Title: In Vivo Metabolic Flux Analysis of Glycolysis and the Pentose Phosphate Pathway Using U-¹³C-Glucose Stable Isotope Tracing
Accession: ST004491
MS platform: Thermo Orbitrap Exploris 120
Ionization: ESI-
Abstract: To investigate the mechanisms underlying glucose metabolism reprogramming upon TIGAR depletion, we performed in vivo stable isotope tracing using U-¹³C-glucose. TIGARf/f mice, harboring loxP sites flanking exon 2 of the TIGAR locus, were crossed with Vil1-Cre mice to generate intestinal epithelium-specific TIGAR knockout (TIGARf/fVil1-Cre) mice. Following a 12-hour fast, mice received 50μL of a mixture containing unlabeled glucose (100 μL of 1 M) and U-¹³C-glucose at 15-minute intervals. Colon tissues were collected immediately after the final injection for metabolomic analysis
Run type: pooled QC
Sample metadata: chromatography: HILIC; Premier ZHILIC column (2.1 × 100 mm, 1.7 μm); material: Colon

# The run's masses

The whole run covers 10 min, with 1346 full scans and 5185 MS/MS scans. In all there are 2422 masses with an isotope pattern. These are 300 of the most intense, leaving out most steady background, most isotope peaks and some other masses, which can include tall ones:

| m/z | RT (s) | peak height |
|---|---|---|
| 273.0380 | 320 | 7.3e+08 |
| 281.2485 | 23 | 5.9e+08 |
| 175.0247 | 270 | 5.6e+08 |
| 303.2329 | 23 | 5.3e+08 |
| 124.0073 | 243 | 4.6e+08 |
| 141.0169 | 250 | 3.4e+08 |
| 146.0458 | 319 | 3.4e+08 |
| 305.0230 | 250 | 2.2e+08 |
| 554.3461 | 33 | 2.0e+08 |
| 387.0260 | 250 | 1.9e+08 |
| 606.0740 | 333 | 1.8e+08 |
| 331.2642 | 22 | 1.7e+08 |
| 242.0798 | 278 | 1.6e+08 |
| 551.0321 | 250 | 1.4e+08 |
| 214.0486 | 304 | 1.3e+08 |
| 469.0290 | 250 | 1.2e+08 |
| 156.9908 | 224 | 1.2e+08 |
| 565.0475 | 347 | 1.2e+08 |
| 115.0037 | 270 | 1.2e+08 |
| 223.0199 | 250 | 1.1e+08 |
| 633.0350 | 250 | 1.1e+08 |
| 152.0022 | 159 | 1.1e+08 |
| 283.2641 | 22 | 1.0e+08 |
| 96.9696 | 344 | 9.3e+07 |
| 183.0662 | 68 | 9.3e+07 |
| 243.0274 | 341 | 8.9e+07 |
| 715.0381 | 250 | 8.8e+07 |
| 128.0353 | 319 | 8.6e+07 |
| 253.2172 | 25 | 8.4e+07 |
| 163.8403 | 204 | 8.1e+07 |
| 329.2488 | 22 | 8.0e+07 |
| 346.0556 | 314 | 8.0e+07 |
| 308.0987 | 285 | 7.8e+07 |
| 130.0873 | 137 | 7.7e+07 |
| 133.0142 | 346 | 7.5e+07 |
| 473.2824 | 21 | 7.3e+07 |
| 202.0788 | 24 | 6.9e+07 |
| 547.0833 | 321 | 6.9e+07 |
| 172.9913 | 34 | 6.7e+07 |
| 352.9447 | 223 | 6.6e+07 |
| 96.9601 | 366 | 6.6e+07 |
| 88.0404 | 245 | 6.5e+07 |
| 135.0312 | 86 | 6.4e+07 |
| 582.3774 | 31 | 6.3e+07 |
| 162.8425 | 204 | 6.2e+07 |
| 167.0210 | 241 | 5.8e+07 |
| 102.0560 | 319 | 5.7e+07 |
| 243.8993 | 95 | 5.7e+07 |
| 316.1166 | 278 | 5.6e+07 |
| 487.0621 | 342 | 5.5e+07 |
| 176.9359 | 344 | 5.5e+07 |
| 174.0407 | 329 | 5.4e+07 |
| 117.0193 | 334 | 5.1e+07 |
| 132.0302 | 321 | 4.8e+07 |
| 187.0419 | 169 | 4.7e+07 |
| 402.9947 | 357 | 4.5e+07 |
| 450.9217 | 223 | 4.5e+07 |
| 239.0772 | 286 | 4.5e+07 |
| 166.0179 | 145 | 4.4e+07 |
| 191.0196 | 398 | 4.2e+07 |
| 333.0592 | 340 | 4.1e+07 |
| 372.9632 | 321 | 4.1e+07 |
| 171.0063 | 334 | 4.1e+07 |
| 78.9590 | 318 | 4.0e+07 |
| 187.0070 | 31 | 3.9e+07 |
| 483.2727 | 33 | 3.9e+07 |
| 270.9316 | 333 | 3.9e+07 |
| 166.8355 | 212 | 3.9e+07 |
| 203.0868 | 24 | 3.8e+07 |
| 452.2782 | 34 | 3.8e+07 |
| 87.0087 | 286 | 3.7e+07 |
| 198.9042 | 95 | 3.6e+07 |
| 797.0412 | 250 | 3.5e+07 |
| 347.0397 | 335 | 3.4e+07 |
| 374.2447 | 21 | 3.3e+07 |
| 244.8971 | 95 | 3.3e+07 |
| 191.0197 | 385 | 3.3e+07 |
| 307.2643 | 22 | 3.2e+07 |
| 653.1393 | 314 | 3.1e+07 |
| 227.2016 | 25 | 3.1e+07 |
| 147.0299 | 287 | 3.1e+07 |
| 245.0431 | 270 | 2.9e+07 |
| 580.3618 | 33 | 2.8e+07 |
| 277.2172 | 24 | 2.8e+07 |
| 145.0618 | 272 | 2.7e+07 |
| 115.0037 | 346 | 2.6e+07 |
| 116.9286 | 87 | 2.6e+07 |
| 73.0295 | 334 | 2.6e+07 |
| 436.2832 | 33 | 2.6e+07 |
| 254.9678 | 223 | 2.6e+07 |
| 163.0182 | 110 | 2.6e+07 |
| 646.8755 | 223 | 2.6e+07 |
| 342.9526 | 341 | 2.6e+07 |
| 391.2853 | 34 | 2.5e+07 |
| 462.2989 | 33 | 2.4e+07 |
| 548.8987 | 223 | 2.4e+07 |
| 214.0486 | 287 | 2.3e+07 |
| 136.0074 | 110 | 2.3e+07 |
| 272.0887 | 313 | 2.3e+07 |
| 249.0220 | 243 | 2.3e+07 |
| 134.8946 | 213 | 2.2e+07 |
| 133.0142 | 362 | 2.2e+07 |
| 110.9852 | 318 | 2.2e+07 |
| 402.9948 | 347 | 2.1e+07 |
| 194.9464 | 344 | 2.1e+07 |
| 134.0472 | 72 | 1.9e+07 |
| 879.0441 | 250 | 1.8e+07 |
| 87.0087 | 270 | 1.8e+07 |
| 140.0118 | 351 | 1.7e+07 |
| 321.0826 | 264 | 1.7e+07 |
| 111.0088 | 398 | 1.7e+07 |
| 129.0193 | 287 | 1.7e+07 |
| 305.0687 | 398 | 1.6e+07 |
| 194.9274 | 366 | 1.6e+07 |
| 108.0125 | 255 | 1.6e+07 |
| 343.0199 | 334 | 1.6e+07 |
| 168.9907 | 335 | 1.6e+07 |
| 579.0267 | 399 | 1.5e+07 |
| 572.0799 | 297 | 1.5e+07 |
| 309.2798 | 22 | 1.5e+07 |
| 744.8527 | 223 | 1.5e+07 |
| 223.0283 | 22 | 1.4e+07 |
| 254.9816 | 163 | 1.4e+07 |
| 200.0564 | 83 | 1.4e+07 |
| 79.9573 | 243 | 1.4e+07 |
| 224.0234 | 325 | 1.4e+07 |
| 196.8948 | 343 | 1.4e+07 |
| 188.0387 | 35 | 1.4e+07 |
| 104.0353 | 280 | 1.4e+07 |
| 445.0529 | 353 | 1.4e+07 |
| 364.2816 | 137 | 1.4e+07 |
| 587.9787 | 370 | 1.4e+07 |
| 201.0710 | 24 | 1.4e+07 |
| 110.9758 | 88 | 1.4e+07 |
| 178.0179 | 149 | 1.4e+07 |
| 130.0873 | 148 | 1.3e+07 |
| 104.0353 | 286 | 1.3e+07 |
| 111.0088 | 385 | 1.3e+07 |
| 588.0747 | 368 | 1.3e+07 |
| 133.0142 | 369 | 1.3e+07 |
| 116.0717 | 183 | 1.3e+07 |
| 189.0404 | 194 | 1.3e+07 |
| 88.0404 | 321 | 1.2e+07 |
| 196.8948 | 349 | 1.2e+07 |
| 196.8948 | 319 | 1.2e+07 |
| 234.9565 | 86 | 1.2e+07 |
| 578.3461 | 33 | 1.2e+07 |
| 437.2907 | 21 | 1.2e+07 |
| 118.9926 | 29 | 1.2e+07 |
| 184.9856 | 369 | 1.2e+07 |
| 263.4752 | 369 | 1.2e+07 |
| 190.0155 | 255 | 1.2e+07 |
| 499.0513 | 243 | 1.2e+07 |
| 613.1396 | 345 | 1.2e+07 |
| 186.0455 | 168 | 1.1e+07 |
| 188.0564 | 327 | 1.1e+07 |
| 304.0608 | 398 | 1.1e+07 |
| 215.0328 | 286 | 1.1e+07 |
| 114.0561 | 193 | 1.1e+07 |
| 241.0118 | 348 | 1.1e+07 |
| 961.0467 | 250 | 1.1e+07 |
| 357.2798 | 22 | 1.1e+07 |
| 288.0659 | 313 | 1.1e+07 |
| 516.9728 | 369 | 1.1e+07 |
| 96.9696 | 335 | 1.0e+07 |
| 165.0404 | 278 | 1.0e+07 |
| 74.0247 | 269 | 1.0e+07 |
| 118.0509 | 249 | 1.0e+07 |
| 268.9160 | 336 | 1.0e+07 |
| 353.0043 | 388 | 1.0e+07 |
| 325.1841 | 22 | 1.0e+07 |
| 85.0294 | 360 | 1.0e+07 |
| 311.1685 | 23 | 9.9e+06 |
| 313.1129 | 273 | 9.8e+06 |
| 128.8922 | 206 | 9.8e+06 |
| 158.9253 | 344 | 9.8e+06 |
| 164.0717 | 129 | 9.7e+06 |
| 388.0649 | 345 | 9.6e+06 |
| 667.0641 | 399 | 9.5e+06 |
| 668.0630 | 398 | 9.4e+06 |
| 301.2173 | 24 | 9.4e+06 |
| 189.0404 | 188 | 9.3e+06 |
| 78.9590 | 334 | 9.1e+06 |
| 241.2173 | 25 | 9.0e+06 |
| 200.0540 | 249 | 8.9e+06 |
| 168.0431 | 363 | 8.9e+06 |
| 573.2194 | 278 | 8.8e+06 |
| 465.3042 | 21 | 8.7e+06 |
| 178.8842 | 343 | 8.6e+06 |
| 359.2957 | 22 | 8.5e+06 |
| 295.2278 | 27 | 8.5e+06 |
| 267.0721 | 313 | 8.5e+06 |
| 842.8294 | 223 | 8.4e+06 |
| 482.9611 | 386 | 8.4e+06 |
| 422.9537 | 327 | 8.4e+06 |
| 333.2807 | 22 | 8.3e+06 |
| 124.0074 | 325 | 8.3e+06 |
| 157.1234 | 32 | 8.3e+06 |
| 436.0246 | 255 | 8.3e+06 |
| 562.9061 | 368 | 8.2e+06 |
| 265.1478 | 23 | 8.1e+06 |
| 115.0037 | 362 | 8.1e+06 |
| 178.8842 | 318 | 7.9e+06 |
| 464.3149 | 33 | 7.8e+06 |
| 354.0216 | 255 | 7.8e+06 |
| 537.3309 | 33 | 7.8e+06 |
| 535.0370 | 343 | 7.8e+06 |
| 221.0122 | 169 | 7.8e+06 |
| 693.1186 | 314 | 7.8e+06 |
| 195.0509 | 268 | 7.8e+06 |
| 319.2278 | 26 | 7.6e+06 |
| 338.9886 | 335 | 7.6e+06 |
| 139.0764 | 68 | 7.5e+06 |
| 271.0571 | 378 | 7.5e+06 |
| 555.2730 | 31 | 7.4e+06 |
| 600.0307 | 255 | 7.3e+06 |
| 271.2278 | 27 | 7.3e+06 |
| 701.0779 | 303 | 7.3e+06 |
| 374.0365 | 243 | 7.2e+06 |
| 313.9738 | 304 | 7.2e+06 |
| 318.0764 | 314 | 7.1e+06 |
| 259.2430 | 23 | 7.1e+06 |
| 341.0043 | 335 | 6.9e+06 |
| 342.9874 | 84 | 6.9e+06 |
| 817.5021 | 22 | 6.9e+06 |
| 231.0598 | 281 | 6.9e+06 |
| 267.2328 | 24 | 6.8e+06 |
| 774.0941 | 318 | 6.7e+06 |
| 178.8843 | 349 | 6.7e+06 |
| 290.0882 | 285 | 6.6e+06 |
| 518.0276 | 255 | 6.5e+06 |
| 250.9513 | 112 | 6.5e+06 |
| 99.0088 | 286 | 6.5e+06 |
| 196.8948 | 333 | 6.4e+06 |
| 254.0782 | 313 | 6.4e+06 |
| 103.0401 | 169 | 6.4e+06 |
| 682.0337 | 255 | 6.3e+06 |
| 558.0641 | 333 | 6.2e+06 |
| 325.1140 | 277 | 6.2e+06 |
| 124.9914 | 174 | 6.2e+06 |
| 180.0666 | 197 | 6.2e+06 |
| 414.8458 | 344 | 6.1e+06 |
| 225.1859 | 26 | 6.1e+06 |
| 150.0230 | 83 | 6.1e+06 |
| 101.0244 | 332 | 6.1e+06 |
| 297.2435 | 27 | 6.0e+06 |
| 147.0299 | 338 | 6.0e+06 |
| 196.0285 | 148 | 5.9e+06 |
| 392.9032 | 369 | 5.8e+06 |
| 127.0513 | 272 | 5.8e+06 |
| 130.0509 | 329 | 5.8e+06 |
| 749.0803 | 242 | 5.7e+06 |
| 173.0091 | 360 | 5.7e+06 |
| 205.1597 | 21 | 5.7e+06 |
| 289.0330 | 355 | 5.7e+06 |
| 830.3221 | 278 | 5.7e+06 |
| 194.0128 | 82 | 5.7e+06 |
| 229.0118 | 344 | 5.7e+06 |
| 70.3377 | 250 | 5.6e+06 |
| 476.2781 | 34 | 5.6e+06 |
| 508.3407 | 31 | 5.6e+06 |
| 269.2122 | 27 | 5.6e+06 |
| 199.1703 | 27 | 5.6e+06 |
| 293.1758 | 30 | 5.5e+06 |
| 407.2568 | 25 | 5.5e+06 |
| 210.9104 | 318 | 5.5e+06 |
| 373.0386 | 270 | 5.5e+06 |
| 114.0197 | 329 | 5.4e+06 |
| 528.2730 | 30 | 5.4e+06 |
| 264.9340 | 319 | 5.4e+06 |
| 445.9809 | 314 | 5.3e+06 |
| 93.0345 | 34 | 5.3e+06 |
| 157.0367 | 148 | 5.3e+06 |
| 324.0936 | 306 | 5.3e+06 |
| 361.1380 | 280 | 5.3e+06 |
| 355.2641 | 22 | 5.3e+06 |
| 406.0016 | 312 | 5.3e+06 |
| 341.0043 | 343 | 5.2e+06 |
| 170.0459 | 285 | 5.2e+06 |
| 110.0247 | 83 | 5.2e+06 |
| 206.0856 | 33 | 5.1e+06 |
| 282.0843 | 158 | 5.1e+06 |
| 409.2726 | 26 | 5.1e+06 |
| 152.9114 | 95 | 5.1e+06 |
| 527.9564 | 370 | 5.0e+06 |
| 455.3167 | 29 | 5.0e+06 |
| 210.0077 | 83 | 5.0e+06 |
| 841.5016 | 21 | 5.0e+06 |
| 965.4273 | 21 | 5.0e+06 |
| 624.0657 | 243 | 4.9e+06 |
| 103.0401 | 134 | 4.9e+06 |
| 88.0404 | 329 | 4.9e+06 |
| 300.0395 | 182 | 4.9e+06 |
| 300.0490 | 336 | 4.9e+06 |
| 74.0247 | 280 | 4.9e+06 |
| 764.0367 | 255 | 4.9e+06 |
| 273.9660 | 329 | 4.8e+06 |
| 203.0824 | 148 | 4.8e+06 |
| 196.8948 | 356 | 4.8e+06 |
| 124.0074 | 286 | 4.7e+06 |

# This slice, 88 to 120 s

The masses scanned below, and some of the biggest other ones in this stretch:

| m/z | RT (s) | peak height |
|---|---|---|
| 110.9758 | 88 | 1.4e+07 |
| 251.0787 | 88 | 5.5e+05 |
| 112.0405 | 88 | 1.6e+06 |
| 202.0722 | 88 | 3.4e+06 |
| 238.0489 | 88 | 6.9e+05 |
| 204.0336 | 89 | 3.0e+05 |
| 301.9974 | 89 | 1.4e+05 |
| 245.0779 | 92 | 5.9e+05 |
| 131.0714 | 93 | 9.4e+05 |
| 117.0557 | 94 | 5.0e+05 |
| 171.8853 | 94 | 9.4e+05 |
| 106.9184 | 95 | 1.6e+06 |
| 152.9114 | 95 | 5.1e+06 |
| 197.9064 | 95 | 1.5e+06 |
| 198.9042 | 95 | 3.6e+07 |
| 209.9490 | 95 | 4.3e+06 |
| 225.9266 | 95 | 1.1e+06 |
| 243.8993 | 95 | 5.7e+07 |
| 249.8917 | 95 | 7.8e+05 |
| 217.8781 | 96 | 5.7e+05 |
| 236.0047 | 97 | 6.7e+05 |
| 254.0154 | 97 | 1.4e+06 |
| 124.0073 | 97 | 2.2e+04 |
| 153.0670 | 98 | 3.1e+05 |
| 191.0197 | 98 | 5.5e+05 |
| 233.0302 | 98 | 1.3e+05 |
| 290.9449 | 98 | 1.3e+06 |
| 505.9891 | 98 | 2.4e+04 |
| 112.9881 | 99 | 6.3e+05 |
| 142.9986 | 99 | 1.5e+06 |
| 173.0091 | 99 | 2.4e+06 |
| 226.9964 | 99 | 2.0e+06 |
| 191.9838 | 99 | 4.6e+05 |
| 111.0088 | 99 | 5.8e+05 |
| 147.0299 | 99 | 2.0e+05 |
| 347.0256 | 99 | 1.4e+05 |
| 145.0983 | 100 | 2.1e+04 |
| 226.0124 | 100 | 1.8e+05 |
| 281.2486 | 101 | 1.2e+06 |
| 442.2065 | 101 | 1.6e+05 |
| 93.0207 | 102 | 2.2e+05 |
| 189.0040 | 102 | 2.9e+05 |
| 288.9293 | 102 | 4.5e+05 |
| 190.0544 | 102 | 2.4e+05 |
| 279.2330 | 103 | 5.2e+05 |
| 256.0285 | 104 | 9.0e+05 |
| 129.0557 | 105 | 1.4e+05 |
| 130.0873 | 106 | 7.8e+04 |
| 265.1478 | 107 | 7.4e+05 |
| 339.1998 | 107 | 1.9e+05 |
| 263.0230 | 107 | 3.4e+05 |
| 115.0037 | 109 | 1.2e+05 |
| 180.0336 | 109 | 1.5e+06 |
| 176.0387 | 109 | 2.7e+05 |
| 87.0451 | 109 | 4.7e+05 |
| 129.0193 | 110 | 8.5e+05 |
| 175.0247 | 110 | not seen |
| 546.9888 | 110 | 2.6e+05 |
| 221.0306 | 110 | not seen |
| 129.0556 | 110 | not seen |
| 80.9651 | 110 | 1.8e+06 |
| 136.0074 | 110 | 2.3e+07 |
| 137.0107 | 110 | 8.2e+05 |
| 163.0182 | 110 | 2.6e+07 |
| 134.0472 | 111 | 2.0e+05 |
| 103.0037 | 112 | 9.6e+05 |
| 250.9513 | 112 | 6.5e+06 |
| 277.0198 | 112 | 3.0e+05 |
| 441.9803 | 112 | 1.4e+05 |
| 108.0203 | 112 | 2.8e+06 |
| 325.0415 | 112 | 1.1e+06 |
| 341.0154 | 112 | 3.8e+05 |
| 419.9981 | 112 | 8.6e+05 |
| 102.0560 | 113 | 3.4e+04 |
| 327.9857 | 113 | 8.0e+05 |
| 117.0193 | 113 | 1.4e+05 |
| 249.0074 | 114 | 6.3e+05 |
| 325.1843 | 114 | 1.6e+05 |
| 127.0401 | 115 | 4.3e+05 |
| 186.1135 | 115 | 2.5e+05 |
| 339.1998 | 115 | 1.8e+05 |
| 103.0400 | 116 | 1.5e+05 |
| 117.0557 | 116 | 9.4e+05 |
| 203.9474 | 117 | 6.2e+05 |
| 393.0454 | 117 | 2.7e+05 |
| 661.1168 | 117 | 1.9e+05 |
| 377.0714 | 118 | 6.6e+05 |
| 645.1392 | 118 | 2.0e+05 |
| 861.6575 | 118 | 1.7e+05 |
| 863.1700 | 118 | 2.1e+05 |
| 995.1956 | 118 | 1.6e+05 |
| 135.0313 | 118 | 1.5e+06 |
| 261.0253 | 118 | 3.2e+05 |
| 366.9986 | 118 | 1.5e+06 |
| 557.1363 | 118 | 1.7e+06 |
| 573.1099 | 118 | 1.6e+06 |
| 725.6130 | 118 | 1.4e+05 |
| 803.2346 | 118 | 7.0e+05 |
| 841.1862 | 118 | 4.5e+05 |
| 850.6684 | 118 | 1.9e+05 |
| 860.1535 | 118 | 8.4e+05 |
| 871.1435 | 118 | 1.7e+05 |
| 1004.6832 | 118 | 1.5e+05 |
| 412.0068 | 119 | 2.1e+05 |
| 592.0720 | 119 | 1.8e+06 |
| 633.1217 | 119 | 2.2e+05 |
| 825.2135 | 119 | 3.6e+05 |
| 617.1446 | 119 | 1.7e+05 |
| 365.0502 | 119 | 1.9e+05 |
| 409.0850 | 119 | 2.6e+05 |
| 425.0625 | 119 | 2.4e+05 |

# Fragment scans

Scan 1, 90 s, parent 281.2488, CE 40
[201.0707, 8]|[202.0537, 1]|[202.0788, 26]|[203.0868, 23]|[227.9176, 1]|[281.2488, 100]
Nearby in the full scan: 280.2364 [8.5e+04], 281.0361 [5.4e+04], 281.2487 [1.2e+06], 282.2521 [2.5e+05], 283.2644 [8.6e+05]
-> Composition C18H33O2-; not identified further.

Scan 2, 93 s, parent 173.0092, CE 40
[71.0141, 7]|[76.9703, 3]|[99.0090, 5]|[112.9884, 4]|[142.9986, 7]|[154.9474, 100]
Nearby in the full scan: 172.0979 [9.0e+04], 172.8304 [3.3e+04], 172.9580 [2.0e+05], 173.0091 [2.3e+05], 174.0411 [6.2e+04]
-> Composition C6H5O6-; not identified further. Some main peaks are unassigned, so the spectrum may be mixed. The spectrum may be mixed.

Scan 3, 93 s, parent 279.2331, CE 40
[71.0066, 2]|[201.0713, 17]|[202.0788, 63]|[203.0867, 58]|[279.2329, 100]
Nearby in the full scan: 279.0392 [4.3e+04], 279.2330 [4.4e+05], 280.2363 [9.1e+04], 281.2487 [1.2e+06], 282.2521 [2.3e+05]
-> Ion formula probably C18H31O2-. Some main peaks are unassigned, so the spectrum may be mixed.

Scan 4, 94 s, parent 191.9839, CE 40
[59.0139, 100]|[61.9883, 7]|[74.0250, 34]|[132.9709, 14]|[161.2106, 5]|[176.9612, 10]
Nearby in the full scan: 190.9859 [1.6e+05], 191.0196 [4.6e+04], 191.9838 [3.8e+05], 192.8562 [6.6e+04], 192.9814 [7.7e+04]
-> No confident formula. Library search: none.

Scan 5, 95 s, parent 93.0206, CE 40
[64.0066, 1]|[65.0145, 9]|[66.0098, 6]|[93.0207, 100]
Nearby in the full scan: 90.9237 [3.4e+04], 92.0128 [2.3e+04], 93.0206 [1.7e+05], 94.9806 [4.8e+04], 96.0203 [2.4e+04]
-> Likely formula C3H2N4 ([M-H]-, ion C3HN4-).

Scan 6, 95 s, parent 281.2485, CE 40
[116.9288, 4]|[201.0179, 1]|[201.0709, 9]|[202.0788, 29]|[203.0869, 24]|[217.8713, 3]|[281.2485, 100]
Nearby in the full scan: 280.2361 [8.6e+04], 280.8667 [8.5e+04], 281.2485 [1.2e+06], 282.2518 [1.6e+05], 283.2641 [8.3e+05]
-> Composition C18H33O2-; not identified further.

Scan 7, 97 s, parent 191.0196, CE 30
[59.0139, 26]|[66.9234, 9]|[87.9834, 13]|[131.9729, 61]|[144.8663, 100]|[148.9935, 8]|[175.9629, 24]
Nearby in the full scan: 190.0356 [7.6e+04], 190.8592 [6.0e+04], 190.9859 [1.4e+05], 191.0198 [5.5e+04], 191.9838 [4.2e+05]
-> Composition C6H7O7-; not identified further. Some main peaks are unassigned, so the spectrum may be mixed. The spectrum may be mixed.

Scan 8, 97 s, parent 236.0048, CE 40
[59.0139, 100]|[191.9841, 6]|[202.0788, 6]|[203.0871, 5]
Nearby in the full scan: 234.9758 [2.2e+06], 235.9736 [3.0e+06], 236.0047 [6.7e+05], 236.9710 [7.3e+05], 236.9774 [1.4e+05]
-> Ranked ion formulas (unconfirmed): C6H6NO9- 0.91. If right, neutral C6H7NO9, [M-H]-. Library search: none. The spectrum may be mixed.

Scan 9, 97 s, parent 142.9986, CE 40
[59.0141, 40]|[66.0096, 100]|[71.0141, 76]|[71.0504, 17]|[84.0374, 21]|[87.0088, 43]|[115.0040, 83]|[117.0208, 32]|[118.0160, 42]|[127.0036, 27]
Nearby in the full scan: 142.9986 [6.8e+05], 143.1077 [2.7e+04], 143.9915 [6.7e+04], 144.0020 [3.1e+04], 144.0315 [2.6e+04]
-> Composition C5H3O5-; not identified further.
Annotated peaks: 59.0141 C2H3O2- loss of C3O3 | 71.0141 C3H3O2- loss of C2O3 | 87.0088 C3H3O3- loss of C2O2 | 115.0040 C4H3O4- loss of CO

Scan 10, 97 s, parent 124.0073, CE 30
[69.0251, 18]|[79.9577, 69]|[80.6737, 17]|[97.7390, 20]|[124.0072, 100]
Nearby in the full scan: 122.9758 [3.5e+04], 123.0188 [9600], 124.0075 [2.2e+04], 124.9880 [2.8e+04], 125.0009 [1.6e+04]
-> Likely formula C2H7NO3S ([M-H]-, ion C2H6NO3S-). A better scan would help confirm this.
Structure candidates for C2H7NO3S [M-H]-, most likely first: Taurine, NCCS(=O)(=O)O: 26% | other: 74%

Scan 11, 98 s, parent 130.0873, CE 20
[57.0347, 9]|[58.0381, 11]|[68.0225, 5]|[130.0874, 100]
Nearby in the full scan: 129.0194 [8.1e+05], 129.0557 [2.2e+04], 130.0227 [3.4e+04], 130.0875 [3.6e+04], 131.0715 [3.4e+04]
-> Likely formula C6H13NO2 ([M-H]-, ion C6H12NO2-). The spectrum may be mixed.

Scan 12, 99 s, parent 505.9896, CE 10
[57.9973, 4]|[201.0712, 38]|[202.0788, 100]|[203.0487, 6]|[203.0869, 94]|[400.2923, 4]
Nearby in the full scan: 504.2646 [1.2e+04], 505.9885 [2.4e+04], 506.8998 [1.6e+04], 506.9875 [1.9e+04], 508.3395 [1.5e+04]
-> Probably not a sample metabolite as such: copper adduct ion, CuC13H18N3O12Cl-.

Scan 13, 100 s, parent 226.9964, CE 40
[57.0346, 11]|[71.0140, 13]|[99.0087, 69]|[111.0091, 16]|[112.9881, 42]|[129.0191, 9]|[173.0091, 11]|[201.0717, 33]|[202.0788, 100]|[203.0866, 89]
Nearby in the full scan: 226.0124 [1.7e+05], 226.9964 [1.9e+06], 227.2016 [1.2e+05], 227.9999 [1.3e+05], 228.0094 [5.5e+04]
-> Composition C6H8ClO7-; not identified further. This ion alone may not settle the call.

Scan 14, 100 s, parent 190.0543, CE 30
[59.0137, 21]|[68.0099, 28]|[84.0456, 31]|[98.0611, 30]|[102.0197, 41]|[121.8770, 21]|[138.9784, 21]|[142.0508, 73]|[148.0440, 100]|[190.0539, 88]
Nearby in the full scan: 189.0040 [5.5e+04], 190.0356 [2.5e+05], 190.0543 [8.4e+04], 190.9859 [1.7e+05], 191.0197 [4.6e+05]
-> Likely N-acetyl-dl-methionine, CSCCC(NC(C)=O)C(=O)O (C7H13NO3S, [M-H]-). Class: Carboxylic acids and derivatives. The spectrum may be mixed.
Structure candidates for C7H13NO3S [M-H]-, most likely first: N-acetyl-dl-methionine, CSCCC(NC(C)=O)C(=O)O: 89% | other: 11%
Annotated peaks: 59.0137 C2H3O2- acetate or sugar cross-ring ion | 84.0456 C4H6NO- | 98.0611 C5H8NO- loss of C2H4O2S | 102.0197 C3H4NO3- loss of C4H8S | 142.0508 C6H8NO3- loss of CH4S | 148.0440 C5H10NO2S- loss of C2H2O | 190.0539 C7H12NO3S- (precursor)

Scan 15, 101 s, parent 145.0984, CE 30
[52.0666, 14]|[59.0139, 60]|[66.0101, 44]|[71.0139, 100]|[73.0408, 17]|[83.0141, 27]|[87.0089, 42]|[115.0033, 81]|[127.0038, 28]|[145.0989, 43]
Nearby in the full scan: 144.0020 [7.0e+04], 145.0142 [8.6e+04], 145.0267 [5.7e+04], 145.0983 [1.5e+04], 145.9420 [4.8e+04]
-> Composition C6H13N2O2-; not identified further. The spectrum may be mixed.

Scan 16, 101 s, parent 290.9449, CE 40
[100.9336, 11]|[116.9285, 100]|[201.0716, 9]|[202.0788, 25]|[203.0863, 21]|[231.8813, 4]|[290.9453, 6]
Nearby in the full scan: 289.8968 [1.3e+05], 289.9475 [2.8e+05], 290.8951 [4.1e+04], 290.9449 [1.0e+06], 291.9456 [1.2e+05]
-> Likely metal adduct ion.

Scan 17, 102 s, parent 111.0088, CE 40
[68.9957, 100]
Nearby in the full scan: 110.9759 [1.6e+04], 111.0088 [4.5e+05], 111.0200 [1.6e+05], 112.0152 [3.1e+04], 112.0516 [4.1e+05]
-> Composition C5H3O3-; not identified further. A better scan would help confirm this. Some main peaks are unassigned, so the spectrum may be mixed.

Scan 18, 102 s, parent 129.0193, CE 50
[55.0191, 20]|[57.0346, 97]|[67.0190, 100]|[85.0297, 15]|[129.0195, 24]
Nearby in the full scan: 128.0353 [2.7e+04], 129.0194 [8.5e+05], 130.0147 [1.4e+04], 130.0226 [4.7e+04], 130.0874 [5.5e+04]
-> Composition C5H5O4-; not identified further.
Annotated peaks: 55.0191 C3H3O- loss of C2H2O3 | 57.0346 C3H5O- loss of C2O3 | 67.0190 C4H3O- loss of CH2O3 | 85.0297 C4H5O2- loss of CO2 | 129.0195 C5H5O4- (precursor)

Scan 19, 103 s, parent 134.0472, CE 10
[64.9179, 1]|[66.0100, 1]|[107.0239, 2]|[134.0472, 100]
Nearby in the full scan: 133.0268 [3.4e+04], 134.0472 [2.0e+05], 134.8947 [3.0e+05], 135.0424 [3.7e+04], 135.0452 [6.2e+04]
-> Composition C5H4N5-; not identified further.

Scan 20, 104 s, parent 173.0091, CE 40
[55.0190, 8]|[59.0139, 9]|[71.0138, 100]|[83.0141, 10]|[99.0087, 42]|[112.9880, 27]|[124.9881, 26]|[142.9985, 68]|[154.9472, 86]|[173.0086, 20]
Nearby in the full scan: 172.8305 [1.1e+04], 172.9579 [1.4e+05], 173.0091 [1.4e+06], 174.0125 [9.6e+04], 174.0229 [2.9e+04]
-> Putatively Dehydroascorbic acid (C6H6O6, [M-H]-): O=C1OC(C(O)CO)C(=O)C1=O.
Annotated peaks: 55.0190 C3H3O- | 59.0139 C2H3O2- acetate or sugar cross-ring ion | 71.0138 C3H3O2- | 83.0141 C4H3O2- loss of C2H2O4 | 99.0087 C4H3O3- loss of C2H2O3 | 112.9880 C4HO4- from *C1OC(=O)C(=O)C1=O | 142.9985 C5H3O5- loss of CH2O | 173.0086 C6H5O6- (precursor)

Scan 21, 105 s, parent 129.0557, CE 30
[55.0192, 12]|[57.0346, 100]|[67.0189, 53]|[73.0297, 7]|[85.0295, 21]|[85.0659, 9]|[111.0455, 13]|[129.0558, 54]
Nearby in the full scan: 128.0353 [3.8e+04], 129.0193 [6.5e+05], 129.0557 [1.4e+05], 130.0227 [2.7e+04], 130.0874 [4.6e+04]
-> Composition C6H9O3-; not identified further.
Annotated peaks: 55.0192 C3H3O- loss of C3H6O2 | 57.0346 C3H5O- loss of C3H4O2 | 67.0189 C4H3O- loss of C2H6O2 | 73.0297 C3H5O2- loss of C3H4O | 85.0295 C4H5O2- loss of C2H4O | 85.0659 C5H9O- loss of CO2 | 111.0455 C6H7O2- loss of H2O | 129.0558 C6H9O3- (precursor)

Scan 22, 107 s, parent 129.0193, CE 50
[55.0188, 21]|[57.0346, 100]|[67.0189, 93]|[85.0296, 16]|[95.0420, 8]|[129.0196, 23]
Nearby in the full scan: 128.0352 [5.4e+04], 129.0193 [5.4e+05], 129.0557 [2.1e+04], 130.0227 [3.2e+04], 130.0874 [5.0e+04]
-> Composition C5H5O4-; not identified further.
Annotated peaks: 55.0188 C3H3O- loss of C2H2O3 | 57.0346 C3H5O- loss of C2O3 | 67.0189 C4H3O- loss of CH2O3 | 85.0296 C4H5O2- loss of CO2 | 129.0196 C5H5O4- (precursor)

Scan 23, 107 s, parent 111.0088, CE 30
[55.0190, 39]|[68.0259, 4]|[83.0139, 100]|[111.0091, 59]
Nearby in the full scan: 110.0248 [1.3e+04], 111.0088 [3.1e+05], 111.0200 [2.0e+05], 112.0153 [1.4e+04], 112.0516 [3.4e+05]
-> Likely formula C5H4O3 ([M-H]-, ion C5H3O3-).
Structure candidates for C5H4O3 [M-H]-, most likely first: 3-hydroxy-2H-pyran-2-one, O=c1occcc1O: 13% | 2-hydroxyfuran-3-carbaldehyde, O=Cc1ccoc1O: 6% | 5-hydroxyfuran-2-carbaldehyde, O=Cc1ccc(O)o1: 6% | 3-hydroxyfuran-2-carbaldehyde, O=Cc1occc1O: 4% | 5-hydroxycyclopent-3-ene-1,2-dione, O=C1C=CC(O)C1=O (in silico): 4% | other: 67%
Annotated peaks: 55.0190 C3H3O- loss of C2O2 | 83.0139 C4H3O2- loss of CO | 111.0091 C5H3O3- (precursor)

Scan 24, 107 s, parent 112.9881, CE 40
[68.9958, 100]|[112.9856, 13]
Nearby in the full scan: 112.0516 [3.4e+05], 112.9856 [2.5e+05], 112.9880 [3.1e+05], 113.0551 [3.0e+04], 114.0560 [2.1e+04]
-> Ion formula probably C4HO4-. This ion alone may not settle the call. The spectrum may be mixed.

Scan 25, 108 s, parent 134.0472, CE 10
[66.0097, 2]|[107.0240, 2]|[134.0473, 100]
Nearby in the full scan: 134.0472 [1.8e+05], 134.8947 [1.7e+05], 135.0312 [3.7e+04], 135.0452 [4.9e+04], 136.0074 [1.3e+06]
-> Composition C5H4N5-; not identified further.

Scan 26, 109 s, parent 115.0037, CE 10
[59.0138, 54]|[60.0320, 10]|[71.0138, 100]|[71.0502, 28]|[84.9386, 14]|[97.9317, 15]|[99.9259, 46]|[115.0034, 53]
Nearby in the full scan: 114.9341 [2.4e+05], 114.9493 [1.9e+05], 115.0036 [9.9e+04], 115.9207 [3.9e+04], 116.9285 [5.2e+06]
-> Likely formula C4H4O4 ([M-H]-, ion C4H3O4-).
Structure candidates for C4H4O4 [M-H]-, most likely first: Fumaric acid, O=C(O)C=CC(=O)O: 17% | 4-hydroxy-5-methyl-1,3-dioxol-2-one, Cc1oc(=O)oc1O: 5% | 3-hydroxy-4-oxobut-2-enoic acid, O=CC(O)=CC(=O)O: 4% | other: 74%
Annotated peaks: 59.0138 C2H3O2- loss of C2O2 | 71.0138 C3H3O2- loss of CO2 | 115.0034 C4H3O4- (precursor)

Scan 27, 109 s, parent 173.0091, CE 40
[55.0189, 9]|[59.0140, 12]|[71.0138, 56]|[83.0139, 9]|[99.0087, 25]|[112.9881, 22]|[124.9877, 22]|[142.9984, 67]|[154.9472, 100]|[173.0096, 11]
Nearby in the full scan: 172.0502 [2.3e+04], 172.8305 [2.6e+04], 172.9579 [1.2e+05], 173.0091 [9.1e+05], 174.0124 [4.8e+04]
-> C6H6O6, seen as [M-H]-. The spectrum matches Dehydroascorbic acid, O=C1OC(C(O)CO)C(=O)C1=O (MSI level 2). Class: Organoheterocyclic compounds > Lactones.
Annotated peaks: 55.0189 C3H3O- | 59.0140 C2H3O2- acetate or sugar cross-ring ion | 71.0138 C3H3O2- | 83.0139 C4H3O2- loss of C2H2O4 | 99.0087 C4H3O3- loss of C2H2O3 | 112.9881 C4HO4- from *C1OC(=O)C(=O)C1=O | 142.9984 C5H3O5- loss of CH2O | 173.0096 C6H5O6- (precursor)

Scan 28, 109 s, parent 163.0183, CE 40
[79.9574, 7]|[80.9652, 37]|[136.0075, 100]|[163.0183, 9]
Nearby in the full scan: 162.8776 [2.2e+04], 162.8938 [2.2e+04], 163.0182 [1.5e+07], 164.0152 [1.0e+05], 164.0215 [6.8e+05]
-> Likely formula C4H8N2O3S ([M-H]-, ion C4H7N2O3S-).
Annotated peaks: 80.9652 HO3S- loss of C4H6N2 | 136.0075 C3H6NO3S- loss of HCN | 163.0183 C4H7N2O3S- (precursor)

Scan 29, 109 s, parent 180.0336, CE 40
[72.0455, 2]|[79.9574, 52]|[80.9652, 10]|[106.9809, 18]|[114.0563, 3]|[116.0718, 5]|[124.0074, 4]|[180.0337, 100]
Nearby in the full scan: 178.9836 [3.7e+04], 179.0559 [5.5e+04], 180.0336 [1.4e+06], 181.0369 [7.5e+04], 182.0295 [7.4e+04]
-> Likely inorganic or metal-containing ion.

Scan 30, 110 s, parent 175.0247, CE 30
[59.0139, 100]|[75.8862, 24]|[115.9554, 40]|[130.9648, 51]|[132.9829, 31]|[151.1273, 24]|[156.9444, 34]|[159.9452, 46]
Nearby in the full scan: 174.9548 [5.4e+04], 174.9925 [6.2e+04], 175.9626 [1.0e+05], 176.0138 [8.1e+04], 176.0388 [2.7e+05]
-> Likely formula C6H8O6 ([M-H]-, ion C6H7O6-). Some main peaks are unassigned, so the spectrum may be mixed.

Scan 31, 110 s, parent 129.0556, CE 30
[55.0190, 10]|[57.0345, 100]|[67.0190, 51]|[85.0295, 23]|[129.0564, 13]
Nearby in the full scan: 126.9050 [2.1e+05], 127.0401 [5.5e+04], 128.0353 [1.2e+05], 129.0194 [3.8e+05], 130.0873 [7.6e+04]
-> Composition C6H9O3-; not identified further.
Annotated peaks: 55.0190 C3H3O- loss of C3H6O2 | 57.0345 C3H5O- loss of C3H4O2 | 67.0190 C4H3O- loss of C2H6O2 | 85.0295 C4H5O2- loss of C2H4O | 129.0564 C6H9O3- (precursor)

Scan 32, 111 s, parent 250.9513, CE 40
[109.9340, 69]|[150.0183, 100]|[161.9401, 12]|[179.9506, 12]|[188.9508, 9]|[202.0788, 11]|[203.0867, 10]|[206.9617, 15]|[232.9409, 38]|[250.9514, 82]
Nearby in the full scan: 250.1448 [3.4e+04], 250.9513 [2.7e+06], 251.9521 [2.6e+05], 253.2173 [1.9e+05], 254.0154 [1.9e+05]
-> Likely inorganic or metal-containing ion.

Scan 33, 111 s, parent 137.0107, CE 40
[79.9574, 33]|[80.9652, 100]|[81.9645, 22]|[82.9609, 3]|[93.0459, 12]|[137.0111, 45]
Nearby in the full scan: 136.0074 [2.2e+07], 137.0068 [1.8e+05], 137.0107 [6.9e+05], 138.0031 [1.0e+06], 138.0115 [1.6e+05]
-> Likely formula C3H7NO3S ([M-H]-, ion C3H6NO3S-). What was isolated is the M+1 isotope of that ion.

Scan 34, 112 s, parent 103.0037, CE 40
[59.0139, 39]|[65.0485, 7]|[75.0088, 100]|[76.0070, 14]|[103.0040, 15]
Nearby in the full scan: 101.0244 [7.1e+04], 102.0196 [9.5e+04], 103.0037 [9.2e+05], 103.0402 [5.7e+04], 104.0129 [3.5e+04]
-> Likely formula C3H4O4 ([M-H]-, ion C3H3O4-).
Structure candidates for C3H4O4 [M-H]-, most likely first: Hydroxypyruvate, O=C(O)C(=O)CO: 8% | 2-hydroperoxyprop-2-enoic acid, C=C(OO)C(=O)O: 4% | 2-methoxy-2-oxoacetic acid, COC(=O)C(=O)O: 4% | 2-oxopropaneperoxoic acid, CC(=O)C(=O)OO: 4% | other: 80%
Annotated peaks: 59.0139 C2H3O2- loss of CO2 | 75.0088 C2H3O3- loss of CO | 103.0040 C3H3O4- (precursor)

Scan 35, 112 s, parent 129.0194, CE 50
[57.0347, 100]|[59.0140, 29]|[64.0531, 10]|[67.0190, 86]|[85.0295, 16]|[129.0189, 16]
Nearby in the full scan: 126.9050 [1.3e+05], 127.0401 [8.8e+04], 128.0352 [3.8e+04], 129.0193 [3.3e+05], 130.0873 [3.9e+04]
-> Composition C5H5O4-; not identified further.
Annotated peaks: 57.0347 C3H5O- loss of C2O3 | 59.0140 C2H3O2- loss of C3H2O2 | 67.0190 C4H3O- loss of CH2O3 | 85.0295 C4H5O2- loss of CO2 | 129.0189 C5H5O4- (precursor)

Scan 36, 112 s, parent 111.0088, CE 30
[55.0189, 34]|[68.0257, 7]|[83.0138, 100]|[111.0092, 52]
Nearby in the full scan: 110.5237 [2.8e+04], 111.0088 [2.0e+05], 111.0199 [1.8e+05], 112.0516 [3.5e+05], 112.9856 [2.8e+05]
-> Likely formula C5H4O3 ([M-H]-, ion C5H3O3-).
Structure candidates for C5H4O3 [M-H]-, most likely first: 3-hydroxy-2H-pyran-2-one, O=c1occcc1O: 13% | 2-hydroxyfuran-3-carbaldehyde, O=Cc1ccoc1O: 6% | 5-hydroxyfuran-2-carbaldehyde, O=Cc1ccc(O)o1: 6% | 3-hydroxyfuran-2-carbaldehyde, O=Cc1occc1O: 4% | 5-hydroxycyclopent-3-ene-1,2-dione, O=C1C=CC(O)C1=O (in silico): 4% | other: 67%
Annotated peaks: 55.0189 C3H3O- loss of C2O2 | 83.0138 C4H3O2- loss of CO | 111.0092 C5H3O3- (precursor)

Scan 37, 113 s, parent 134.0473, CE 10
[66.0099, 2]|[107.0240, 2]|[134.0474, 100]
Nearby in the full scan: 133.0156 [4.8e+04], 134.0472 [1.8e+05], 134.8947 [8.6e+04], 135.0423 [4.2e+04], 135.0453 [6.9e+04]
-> Composition C5H4N5-; not identified further.

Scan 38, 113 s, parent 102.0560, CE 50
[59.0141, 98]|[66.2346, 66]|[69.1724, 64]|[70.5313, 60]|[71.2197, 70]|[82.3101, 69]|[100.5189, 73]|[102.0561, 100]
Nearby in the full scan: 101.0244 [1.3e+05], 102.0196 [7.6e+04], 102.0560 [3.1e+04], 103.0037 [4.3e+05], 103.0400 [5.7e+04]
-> Composition C4H8NO2-; not identified further. A better scan would help confirm this. Some main peaks are unassigned, so the spectrum may be mixed. The spectrum may be mixed.

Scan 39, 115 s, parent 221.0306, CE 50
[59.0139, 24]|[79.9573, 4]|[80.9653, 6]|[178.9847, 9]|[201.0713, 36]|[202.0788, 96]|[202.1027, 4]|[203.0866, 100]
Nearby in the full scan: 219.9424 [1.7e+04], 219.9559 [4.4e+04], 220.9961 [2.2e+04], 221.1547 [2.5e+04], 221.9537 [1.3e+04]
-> Ion formula probably C7H9O8-. This ion alone may not settle the call. Some main peaks are unassigned, so the spectrum may be mixed.

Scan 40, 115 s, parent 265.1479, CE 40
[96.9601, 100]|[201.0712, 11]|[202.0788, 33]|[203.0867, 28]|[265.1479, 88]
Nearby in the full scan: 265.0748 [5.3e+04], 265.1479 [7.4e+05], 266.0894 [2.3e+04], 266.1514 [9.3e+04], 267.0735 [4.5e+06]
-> Likely Dodecyl sulfate, CCCCCCCCCCCCOS(=O)(=O)O or a close isomer (C12H26O4S, [M-H]-).
Annotated peaks: 96.9601 HO4S- | 265.1479 C12H25O4S- (precursor)

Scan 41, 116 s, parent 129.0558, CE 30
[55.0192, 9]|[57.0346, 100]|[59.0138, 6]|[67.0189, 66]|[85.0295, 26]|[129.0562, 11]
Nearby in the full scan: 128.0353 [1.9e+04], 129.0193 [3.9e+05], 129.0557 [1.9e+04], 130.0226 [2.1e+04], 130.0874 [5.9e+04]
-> Composition C6H9O3-; not identified further.
Annotated peaks: 55.0192 C3H3O- loss of C3H6O2 | 57.0346 C3H5O- loss of C3H4O2 | 59.0138 C2H3O2- loss of C4H6O | 67.0189 C4H3O- loss of C2H6O2 | 85.0295 C4H5O2- loss of C2H4O | 129.0562 C6H9O3- (precursor)

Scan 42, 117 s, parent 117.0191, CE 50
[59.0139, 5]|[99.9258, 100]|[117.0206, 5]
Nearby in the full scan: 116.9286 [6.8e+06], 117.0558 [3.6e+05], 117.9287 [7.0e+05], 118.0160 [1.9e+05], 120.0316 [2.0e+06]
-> Composition C4H5O4-; not identified further. The spectrum may be mixed.

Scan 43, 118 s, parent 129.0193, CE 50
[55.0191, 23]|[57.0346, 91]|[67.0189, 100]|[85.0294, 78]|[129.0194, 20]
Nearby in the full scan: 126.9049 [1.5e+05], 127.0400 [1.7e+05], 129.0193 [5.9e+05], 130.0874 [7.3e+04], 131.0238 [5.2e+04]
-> Composition C5H5O4-; not identified further.
Annotated peaks: 55.0191 C3H3O- loss of C2H2O3 | 57.0346 C3H5O- loss of C2O3 | 67.0189 C4H3O- loss of CH2O3 | 85.0294 C4H5O2- loss of CO2 | 129.0194 C5H5O4- (precursor)

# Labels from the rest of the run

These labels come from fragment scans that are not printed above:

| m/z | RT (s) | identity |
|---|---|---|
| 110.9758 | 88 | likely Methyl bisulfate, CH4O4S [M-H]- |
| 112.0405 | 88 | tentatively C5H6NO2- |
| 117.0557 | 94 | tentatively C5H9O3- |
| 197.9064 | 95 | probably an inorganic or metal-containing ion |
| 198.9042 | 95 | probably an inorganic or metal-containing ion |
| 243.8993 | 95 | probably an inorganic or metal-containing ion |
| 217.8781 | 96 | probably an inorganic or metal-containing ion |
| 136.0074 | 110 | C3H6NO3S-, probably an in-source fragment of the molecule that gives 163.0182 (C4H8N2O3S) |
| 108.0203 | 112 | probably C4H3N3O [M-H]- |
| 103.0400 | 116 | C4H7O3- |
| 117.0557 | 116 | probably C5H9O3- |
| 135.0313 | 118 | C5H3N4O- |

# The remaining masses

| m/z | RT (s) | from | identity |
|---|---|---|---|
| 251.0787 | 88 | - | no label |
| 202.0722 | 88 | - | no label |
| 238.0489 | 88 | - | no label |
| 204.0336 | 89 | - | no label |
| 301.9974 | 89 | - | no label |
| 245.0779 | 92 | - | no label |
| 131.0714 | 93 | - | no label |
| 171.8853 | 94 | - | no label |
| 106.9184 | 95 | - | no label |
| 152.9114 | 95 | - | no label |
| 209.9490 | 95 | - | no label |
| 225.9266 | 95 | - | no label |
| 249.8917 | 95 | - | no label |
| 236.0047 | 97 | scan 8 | no label |
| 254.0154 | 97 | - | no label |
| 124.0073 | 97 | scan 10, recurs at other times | probably C2H7NO3S [M-H]- (perhaps background, or a peak's tail) |
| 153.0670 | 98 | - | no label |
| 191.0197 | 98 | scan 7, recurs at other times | probably C6H7O7- (the spectrum may be mixed) (perhaps background, or a peak's tail) |
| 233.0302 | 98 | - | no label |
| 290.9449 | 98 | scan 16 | probably a metal adduct ion |
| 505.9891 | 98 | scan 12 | probably a copper adduct ion |
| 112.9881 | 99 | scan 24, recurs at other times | tentatively C4HO4- (the spectrum may be mixed) (perhaps background, or a peak's tail) |
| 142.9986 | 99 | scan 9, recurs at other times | C5H3O5- (perhaps background, or a peak's tail) |
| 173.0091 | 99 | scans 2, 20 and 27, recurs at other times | putatively Dehydroascorbic acid, C6H6O6 [M-H]- (perhaps background, or a peak's tail) |
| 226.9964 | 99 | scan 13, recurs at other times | probably C6H8ClO7- (perhaps background, or a peak's tail) |
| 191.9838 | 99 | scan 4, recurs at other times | no label (perhaps background, or a peak's tail) |
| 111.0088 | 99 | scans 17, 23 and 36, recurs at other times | probably C5H4O3 [M-H]- (perhaps background, or a peak's tail) |
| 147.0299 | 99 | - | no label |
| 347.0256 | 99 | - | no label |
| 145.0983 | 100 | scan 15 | probably C6H13N2O2- (the spectrum may be mixed) |
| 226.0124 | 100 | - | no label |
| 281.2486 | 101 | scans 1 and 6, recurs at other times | probably C18H33O2- (perhaps background, or a peak's tail) |
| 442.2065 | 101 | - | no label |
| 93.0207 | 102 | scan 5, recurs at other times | probably C3H2N4 [M-H]- (perhaps background, or a peak's tail) |
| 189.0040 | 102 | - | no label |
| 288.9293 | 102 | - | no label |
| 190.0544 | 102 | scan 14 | likely N-acetyl-dl-methionine, C7H13NO3S [M-H]- (the spectrum may be mixed) |
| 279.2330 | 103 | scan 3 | tentatively C18H31O2- (the spectrum may be mixed) |
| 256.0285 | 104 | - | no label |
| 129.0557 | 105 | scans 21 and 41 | C6H9O3- |
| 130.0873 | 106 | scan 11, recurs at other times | probably C6H13NO2 [M-H]- (the spectrum may be mixed) (perhaps background, or a peak's tail) |
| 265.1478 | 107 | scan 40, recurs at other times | likely Dodecyl sulfate or an isomer, C12H26O4S [M-H]-, usually a lab contaminant (perhaps background, or a peak's tail) |
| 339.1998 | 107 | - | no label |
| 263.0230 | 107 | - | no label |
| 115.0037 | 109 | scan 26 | probably C4H4O4 [M-H]- |
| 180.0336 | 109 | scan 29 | probably an inorganic or metal-containing ion |
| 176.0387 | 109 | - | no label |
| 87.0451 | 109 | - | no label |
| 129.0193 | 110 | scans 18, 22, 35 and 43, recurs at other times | C5H5O4- (perhaps background, or a peak's tail) |
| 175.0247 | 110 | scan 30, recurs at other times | probably C6H8O6 [M-H]- (the spectrum may be mixed) (not in the survey scan, so doubtful) (perhaps background, or a peak's tail) |
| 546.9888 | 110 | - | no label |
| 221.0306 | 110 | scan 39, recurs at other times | tentatively C7H9O8- (the spectrum may be mixed) (not in the survey scan, so doubtful) (perhaps background, or a peak's tail) |
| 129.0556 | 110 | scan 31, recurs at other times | C6H9O3- (not in the survey scan, so doubtful) (perhaps background, or a peak's tail) |
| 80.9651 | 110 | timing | probably an in-source fragment of the molecule that gives 163.0182 (C4H8N2O3S) |
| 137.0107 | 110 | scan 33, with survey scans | probably an isotope peak of 136.0074 |
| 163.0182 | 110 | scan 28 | probably C4H8N2O3S [M-H]- |
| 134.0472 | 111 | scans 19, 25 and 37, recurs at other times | C5H4N5- (perhaps background, or a peak's tail) |
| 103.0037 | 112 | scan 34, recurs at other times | probably C3H4O4 [M-H]- (perhaps background, or a peak's tail) |
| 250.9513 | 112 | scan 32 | probably an inorganic or metal-containing ion |
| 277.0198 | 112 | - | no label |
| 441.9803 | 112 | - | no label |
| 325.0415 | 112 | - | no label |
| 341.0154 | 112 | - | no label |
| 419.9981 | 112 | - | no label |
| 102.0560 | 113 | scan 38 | probably C4H8NO2- (the spectrum may be mixed) |
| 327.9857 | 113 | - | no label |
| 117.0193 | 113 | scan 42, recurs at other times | probably C4H5O4- (the spectrum may be mixed) (perhaps background, or a peak's tail) |
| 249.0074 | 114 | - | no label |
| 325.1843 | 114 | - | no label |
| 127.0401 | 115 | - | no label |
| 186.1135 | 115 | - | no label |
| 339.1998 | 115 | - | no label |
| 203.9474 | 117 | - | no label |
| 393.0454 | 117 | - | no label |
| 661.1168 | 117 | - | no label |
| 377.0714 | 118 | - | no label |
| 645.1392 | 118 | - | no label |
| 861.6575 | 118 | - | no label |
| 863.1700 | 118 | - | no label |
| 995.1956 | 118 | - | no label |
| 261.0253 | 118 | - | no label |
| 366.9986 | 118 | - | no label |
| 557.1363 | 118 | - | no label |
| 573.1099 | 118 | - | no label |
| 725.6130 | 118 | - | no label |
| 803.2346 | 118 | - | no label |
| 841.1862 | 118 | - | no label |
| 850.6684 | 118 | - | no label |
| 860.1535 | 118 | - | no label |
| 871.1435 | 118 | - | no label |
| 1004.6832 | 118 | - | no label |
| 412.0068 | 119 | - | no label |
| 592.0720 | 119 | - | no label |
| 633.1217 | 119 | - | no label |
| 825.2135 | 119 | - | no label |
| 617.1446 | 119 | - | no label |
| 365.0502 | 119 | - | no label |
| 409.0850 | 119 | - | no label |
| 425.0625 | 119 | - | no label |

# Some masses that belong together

- At 110 s, 3 masses probably come from one molecule, C4H8N2O3S: 163.0182 [M-H]-, 80.9651 fragment and 136.0074 fragment.